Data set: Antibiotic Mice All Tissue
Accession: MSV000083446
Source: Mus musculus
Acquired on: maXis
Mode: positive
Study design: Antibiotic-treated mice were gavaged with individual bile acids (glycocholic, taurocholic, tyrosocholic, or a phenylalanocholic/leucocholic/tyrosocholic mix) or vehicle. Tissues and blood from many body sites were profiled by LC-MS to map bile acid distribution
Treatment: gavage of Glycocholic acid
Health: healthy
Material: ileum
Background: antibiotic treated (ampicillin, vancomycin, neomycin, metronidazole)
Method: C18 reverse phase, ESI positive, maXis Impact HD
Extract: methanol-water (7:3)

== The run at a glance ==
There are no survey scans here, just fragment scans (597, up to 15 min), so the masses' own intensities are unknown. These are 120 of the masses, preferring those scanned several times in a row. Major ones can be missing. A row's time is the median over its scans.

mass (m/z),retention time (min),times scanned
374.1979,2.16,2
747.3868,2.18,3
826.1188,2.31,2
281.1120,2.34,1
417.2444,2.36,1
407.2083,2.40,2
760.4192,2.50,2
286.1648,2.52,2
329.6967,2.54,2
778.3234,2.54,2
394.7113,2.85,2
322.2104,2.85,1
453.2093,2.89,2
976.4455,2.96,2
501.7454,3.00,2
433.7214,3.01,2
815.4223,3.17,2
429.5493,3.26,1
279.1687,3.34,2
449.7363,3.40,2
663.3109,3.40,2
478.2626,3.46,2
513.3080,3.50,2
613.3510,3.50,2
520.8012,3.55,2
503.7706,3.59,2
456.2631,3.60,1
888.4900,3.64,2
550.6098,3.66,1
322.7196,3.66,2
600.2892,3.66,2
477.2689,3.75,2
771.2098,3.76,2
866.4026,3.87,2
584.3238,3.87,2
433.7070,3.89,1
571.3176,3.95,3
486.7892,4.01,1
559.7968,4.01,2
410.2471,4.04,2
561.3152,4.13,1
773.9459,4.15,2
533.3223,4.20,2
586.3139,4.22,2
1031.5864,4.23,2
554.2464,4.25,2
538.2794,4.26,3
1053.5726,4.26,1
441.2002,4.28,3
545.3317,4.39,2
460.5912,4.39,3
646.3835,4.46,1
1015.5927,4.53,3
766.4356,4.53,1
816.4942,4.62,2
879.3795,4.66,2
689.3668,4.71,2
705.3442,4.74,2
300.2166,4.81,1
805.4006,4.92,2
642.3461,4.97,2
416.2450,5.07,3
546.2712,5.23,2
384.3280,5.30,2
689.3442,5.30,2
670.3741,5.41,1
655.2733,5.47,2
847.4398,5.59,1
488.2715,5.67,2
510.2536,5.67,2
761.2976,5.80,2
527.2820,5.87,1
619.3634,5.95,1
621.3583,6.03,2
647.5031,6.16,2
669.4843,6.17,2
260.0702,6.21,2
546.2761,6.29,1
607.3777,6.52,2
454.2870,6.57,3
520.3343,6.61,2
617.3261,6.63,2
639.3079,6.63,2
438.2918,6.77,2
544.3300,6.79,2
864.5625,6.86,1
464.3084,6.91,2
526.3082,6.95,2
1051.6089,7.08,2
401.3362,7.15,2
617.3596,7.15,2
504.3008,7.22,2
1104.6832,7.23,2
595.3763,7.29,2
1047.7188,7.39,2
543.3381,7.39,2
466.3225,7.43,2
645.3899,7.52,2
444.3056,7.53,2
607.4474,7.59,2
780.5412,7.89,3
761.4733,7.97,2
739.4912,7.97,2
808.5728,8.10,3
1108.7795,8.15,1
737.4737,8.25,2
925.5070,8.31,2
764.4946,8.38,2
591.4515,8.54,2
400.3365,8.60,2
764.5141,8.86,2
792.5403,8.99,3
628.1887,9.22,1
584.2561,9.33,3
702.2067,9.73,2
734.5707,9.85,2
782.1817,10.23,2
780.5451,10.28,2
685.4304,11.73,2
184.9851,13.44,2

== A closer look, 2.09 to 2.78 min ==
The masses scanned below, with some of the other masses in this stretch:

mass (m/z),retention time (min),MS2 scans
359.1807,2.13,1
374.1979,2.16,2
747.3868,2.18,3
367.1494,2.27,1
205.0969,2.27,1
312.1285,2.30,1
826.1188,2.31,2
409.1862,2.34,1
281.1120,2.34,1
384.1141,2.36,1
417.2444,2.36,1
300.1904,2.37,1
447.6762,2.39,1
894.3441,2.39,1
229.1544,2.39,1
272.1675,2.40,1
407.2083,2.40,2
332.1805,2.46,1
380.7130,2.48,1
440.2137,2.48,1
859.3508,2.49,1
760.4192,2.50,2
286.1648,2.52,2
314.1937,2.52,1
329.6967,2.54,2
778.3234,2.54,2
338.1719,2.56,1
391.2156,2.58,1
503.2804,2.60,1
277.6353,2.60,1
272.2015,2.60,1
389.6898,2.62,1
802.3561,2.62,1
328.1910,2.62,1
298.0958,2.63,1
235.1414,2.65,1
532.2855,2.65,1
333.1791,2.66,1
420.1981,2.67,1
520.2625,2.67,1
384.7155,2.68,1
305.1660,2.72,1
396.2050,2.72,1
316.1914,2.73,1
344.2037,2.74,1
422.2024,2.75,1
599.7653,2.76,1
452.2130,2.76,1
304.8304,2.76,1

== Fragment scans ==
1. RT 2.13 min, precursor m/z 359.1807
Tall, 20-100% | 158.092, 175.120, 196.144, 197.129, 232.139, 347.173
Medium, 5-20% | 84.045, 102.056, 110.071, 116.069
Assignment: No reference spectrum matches. No formula scored well. Mass differences fit C6H10O5 to 197.129. Small ions: 116.069 C5H10NO2+, 84.045 C4H6NO+.

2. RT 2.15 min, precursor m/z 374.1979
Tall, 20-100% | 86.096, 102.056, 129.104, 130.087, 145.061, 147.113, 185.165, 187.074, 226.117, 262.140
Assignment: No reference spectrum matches. No formula scored well. Small ions: 130.087 C6H12NO2+, 86.096 C5H12N+.

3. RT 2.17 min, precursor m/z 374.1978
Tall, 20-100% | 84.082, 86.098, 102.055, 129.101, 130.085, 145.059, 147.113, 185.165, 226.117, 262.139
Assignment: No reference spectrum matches. No formula scored well. Small ions: 145.059 C5H9N2O3+, 102.055 C4H8NO2+.

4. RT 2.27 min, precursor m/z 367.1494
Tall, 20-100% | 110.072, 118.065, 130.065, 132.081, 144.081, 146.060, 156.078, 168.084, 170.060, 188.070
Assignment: Fragments: 188.070 C11H10NO2+, 146.060 C9H8NO+. [M+H]+ of C17H22N2O7; probably 1-beta-D-Glucopyranosyl-L-tryptophan, NC(Cc1cn(C2OC(CO)C(O)C(O)C2O)c2ccccc12)C(=O)O or a near isomer. Class: Nucleoside and nucleotide analogues.
Candidates for C17H22N2O7 [M+H]+, with the chance of each: 1-beta-D-Glucopyranosyl-L-tryptophan, NC(Cc1cn(C2OC(CO)C(O)C(O)C2O)c2ccccc12)C(=O)O 0.33; Tryptophan 2-C-mannoside, NC(Cc1c(C2OC(CO)C(O)C(O)C2O)[nH]c2ccccc12)C(=O)O 0.25; NC(Cc1c[nH]c2ccccc12)C(=O)OC1C(O)OC(CO)C(O)C1O 0.05; O=C(O)C(Cc1c[nH]c2ccccc12)NC1OC(CO)C(O)C(O)C1O 0.03; not listed 0.34

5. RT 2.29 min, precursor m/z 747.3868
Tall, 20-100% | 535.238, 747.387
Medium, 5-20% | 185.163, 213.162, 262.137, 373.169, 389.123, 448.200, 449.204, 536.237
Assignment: Ion formula probably C31H55N8O13+.
Candidates for C31H54N8O13 [M+H]+, with the chance of each: CC(C)CC(NC(=O)C(N)C(C)C)C(=O)NC(CO)C(=O)NCC(=O)NC(CCC(=O)O)C(=O)NC(CC(=O)O)C(=O)NC(CCCCN)C(=O)O 0.13; CC(C)CC(NC(=O)C(N)C(C)C)C(=O)NC(CO)C(=O)NC(C)C(=O)NC(CC(=O)O)C(=O)NC(CC(=O)O)C(=O)NC(CCCCN)C(=O)O 0.03; not listed 0.84

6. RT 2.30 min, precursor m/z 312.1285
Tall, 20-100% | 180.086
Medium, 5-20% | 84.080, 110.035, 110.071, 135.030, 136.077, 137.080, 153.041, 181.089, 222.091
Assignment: Peaks explained: 110.035 C4H4N3O+, 84.080 C5H10N+. Tentatively N2,N2-Dimethylguanosine, CN(C)c1nc2c(ncn2C2OC(CO)C(O)C2O)c(=O)[nH]1 (C12H17N5O5, [M+H]+). Class: Purine nucleosides.
Candidates for C12H17N5O5 [M+H]+, with the chance of each: N2,N2-Dimethylguanosine, CN(C)c1nc2c(ncn2C2OC(CO)C(O)C2O)c(=O)[nH]1 0.58; not listed 0.42

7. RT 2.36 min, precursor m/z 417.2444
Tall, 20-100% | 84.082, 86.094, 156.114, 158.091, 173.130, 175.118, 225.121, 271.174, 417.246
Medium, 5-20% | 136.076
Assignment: Ion formula probably C17H33N6O6+.
Candidates for C17H32N6O6 [M+H]+, with the chance of each: CC(C)CC(NC(=O)CCC(N)C(=O)O)C(=O)NC(CCCN=C(N)N)C(=O)O 0.23; glutamylleucylarginine, CC(C)CC(NC(=O)C(N)CCC(=O)O)C(=O)NC(CCCN=C(N)N)C(=O)O 0.07; glutamylisoleucylarginine, CCC(C)C(NC(=O)C(N)CCC(=O)O)C(=O)NC(CCCN=C(N)N)C(=O)O 0.05; not listed 0.65

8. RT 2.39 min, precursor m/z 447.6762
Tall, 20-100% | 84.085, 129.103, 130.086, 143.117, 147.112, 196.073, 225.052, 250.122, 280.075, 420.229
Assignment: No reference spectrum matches. No formula scored well. Small ions: 129.103 C6H13N2O+.

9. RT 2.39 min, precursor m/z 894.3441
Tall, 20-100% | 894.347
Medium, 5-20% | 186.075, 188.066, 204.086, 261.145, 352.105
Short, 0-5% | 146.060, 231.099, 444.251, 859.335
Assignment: C35H60NO25+; most likely C35H59NO25 as [M+H]+. No structure assigned. A better scan would help confirm this.
Candidates for C35H59NO25 [M+H]+, with the chance of each: C=CCOC1OC(CO)C(OC2OC(CO)C(O)C(OC3OC(CO)C(O)C(OC4OC(CO)C(O)C(O)C4OC4OC(C)C(O)C(O)C4O)C3NC(C)=O)C2O)C(O)C1O 0.25; not listed 0.75

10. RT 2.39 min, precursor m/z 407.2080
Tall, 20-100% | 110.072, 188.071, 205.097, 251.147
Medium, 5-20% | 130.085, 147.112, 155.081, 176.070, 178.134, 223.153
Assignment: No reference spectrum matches. No formula scored well. Small ions: 147.112 C6H15N2O2+.

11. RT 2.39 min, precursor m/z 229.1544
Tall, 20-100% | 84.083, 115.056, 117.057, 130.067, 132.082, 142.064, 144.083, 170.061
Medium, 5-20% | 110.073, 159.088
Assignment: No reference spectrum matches. No formula scored well.

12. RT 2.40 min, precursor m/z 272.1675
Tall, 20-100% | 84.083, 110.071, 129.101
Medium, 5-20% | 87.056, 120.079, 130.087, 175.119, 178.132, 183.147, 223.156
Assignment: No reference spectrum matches. No formula scored well.

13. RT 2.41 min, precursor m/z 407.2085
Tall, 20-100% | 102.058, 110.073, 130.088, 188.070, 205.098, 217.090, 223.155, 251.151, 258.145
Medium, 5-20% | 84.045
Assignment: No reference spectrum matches. No formula scored well. Small ions: 84.045 C4H6NO+.

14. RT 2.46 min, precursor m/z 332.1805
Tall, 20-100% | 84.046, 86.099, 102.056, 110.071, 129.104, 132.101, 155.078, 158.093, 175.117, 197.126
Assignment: Ion formula probably C14H26N3O6+.
Candidates for C14H25N3O6 [M+H]+, with the chance of each: Glu-Ala-Leu, CC(C)CC(NC(=O)C(C)NC(=O)C(N)CCC(=O)O)C(=O)O 0.16; Ala-Glu-Ile, CCC(C)C(NC(=O)C(CCC(=O)O)NC(=O)C(C)N)C(=O)O 0.04; not listed 0.80

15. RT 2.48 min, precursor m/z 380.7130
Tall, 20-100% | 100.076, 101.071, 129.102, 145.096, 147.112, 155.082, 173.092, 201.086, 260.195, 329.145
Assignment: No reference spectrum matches. No formula scored well. Small ions: 147.112 C6H15N2O2+, 145.096 C6H13N2O2+, 101.071 C4H9N2O+.

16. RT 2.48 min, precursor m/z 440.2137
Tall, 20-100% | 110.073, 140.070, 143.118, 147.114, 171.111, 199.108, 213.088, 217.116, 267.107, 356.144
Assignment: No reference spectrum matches. No formula scored well.

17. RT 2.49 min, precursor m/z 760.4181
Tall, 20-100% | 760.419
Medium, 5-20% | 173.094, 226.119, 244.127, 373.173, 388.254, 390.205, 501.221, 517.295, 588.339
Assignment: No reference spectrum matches. No formula scored well.

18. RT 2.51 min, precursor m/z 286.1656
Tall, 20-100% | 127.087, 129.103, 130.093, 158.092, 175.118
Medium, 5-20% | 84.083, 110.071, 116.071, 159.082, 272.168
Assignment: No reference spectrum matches. No formula scored well. Small ions: 116.071 C5H10NO2+.

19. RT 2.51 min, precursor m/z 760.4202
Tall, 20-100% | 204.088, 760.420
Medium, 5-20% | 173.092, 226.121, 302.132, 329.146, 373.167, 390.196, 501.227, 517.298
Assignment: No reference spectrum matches. No formula scored well.

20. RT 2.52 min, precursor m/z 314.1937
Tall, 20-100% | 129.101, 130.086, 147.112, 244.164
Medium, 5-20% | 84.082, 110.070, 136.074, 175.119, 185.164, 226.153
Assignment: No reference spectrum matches. No formula scored well. Small ions: 147.112 C6H15N2O2+.

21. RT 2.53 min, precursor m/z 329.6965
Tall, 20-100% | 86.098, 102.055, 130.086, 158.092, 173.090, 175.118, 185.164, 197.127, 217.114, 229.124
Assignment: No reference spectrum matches. No formula scored well. Small ions: 102.055 C4H8NO2+.

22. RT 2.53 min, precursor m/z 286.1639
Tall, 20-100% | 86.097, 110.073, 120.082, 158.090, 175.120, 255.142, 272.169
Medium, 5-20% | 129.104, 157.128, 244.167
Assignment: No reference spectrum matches. No formula scored well. Small ions: 86.097 C5H12N+.

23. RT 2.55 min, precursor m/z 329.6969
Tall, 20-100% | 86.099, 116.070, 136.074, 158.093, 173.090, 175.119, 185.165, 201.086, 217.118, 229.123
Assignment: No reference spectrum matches. No formula scored well. Small ions: 116.070 C5H10NO2+.

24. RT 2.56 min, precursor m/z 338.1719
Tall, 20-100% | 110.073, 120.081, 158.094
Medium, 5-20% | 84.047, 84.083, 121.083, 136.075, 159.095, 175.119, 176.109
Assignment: Ion formula probably C16H24N3O5+. The call may need more than this one scan.
Candidates for C16H23N3O5 [M+H]+, with the chance of each: Val-Gly-Tyr, CC(C)C(N)C(=O)NCC(=O)NC(Cc1ccc(O)cc1)C(=O)O 0.21; not listed 0.79

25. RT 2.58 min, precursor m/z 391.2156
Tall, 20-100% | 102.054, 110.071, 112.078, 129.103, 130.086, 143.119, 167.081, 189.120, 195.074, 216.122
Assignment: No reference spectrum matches. No formula scored well. Small ions: 129.103 C6H13N2O+, 102.054 C4H8NO2+.

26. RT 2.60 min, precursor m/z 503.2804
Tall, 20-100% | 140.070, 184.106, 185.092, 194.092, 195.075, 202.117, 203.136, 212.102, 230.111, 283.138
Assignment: C21H39N6O8+; most likely C21H38N6O8 as [M+H]+. No structure assigned. Class: Carboxylic acids and derivatives.
Candidates for C21H38N6O8 [M+H]+, with the chance of each: CC(C)CC(NC(=O)C(C)NC(=O)C(NC(=O)C(N)CCC(N)=O)C(C)O)C(=O)NC(C)C(=O)O (in silico) 0.13; not listed 0.87

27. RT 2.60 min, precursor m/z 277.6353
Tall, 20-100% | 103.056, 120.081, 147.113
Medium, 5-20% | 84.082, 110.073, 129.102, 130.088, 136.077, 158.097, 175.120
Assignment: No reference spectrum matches. No formula scored well.

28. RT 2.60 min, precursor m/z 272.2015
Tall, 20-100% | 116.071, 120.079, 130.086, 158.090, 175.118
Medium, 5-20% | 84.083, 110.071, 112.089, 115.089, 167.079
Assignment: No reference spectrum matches. No formula scored well.

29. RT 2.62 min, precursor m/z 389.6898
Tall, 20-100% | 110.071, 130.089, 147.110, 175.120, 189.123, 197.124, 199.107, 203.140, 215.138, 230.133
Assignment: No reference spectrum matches. No formula scored well.

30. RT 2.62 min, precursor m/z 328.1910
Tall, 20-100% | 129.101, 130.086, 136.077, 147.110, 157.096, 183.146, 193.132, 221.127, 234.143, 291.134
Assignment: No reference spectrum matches. No formula scored well.

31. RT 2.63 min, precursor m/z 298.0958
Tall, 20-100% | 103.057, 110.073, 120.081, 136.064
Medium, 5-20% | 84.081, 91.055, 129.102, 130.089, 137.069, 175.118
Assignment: Tentatively 5'-methylthioadenosine, CSCC1OC(n2cnc3c(N)ncnc32)C(O)C1O (C11H15N5O3S, [M+H]+). A better scan would help confirm this.
Candidates for C11H15N5O3S [M+H]+, with the chance of each: 5'-methylthioadenosine, CSCC1OC(n2cnc3c(N)ncnc32)C(O)C1O 0.64; not listed 0.36

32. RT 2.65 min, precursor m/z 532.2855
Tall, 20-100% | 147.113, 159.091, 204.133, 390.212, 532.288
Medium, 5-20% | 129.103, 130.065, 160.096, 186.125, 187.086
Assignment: Tentatively CC(N)C(=O)NC(C)C(=O)NC(Cc1c[nH]c2ccccc12)C(=O)NCC(=O)NC(CCCCN)C(=O)O or a related isomer (C25H37N7O6, [M+H]+). Class: Polypeptides.

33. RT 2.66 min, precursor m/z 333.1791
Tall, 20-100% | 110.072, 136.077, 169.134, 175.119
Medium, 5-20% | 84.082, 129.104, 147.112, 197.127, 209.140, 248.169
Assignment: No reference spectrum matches. No formula scored well. Small ions: 169.134 C9H17N2O+, 147.112 C6H15N2O2+.

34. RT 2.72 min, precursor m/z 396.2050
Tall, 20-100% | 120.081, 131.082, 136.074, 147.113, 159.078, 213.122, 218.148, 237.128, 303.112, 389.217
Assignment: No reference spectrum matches. No formula scored well.

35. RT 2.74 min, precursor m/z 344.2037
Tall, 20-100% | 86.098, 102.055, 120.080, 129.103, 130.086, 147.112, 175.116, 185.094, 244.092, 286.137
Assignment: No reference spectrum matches. No formula scored well. Small ions: 129.103 C6H13N2O+, 102.055 C4H8NO2+.

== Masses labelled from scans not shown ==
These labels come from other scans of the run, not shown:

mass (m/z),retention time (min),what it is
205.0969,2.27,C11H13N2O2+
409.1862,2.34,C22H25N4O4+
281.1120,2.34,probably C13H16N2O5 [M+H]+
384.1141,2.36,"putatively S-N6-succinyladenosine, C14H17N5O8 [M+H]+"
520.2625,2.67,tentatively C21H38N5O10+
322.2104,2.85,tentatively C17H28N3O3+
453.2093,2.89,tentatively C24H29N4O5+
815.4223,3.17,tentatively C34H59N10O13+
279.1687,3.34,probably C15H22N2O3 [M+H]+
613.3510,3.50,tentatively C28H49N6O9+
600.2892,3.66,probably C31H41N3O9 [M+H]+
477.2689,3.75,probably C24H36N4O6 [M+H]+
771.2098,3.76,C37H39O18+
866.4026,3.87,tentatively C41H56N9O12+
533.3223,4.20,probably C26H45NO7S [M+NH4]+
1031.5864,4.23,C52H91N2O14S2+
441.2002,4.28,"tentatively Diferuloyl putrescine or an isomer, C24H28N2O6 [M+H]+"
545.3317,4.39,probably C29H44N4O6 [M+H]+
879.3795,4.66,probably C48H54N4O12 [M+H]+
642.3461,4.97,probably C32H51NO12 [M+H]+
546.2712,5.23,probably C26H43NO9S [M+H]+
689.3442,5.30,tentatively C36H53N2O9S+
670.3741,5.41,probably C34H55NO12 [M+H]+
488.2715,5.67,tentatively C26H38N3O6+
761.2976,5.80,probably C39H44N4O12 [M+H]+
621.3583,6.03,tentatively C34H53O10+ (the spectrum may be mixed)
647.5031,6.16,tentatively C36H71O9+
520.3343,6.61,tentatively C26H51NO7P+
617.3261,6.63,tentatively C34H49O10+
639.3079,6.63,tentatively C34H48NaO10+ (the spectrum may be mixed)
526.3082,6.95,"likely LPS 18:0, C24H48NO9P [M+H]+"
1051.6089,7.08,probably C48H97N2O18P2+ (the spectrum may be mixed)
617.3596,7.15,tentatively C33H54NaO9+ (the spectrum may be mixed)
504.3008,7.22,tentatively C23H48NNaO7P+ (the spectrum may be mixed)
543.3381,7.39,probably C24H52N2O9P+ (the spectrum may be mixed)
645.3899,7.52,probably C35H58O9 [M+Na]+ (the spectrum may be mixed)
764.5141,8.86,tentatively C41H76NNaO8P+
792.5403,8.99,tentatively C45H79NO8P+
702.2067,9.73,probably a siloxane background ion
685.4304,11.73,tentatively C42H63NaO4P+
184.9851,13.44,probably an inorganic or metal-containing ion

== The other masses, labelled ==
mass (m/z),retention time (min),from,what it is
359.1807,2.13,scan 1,unassigned
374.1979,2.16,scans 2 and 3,unassigned
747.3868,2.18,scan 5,tentatively C31H55N8O13+
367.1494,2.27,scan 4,"likely 1-beta-D-Glucopyranosyl-L-tryptophan or an isomer, C17H22N2O7 [M+H]+"
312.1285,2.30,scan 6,"tentatively N2,N2-Dimethylguanosine, C12H17N5O5 [M+H]+"
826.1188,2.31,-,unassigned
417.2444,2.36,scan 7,tentatively C17H33N6O6+
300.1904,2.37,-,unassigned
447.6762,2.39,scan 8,unassigned
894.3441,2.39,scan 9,probably C35H59NO25 [M+H]+
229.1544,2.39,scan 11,unassigned
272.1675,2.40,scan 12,unassigned
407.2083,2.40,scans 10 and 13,unassigned
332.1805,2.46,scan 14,tentatively C14H26N3O6+
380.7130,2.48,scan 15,unassigned
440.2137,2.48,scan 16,unassigned
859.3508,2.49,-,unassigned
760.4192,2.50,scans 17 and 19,unassigned
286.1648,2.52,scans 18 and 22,unassigned
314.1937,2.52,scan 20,unassigned
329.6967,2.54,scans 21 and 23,unassigned
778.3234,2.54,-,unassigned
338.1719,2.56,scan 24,tentatively C16H24N3O5+
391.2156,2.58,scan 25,unassigned
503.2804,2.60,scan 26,probably C21H38N6O8 [M+H]+
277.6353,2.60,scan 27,unassigned
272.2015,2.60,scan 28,unassigned
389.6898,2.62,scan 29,unassigned
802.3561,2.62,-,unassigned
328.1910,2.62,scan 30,unassigned
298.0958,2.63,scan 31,"tentatively 5'-methylthioadenosine, C11H15N5O3S [M+H]+"
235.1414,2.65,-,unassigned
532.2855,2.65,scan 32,"tentatively CC(N)C(=O)NC(C)C(=O)NC(Cc1c[nH]c2ccccc12)C(=O)NCC(=O)NC(CCCCN)C(=O)O or an isomer, C25H37N7O6 [M+H]+"
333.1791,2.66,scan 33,unassigned
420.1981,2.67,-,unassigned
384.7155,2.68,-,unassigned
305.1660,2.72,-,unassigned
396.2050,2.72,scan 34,unassigned
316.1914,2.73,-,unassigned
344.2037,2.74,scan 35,unassigned
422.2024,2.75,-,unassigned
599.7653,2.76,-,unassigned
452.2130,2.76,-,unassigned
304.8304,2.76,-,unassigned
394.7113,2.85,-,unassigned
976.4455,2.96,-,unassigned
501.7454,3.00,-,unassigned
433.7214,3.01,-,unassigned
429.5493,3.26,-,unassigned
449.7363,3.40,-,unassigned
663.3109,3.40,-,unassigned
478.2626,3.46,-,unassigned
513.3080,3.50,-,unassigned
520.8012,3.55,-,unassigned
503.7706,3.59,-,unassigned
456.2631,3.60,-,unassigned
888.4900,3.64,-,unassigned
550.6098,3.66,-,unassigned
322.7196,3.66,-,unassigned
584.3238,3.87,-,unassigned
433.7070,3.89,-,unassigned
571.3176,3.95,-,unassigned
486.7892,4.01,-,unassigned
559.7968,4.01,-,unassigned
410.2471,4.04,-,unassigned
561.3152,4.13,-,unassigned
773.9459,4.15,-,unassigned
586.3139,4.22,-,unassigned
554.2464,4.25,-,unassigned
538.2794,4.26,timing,probably [M+Na]+ of the molecule that gives 533.3223 (C26H45NO7S)
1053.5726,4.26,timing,probably [2M+Na]+ of the molecule that gives 533.3223 (C26H45NO7S)
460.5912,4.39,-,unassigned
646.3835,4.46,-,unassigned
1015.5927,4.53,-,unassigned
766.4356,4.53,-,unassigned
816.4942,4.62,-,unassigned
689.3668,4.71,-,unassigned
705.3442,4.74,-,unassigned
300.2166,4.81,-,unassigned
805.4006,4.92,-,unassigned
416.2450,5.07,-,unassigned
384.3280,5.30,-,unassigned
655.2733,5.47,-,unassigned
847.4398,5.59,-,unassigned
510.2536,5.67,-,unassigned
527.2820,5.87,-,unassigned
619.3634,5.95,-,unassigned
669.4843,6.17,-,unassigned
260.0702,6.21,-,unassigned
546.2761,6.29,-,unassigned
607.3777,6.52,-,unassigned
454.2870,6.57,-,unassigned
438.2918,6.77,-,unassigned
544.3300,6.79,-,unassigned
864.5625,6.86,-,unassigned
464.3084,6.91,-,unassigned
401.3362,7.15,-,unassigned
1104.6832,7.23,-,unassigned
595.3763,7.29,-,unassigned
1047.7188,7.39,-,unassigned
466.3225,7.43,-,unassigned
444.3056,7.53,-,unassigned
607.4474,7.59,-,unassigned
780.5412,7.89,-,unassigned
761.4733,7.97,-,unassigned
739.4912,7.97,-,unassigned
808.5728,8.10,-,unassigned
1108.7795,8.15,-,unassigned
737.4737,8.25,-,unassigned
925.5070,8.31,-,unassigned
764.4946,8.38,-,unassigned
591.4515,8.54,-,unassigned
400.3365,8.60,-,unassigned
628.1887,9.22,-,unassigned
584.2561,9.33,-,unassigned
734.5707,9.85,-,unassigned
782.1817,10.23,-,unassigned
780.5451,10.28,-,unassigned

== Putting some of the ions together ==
- At 4.20 min, 3 masses probably come from one molecule, C26H45NO7S: 533.3223 [M+NH4]+, 538.2794 [M+Na]+ and 1053.5726 [2M+Na]+.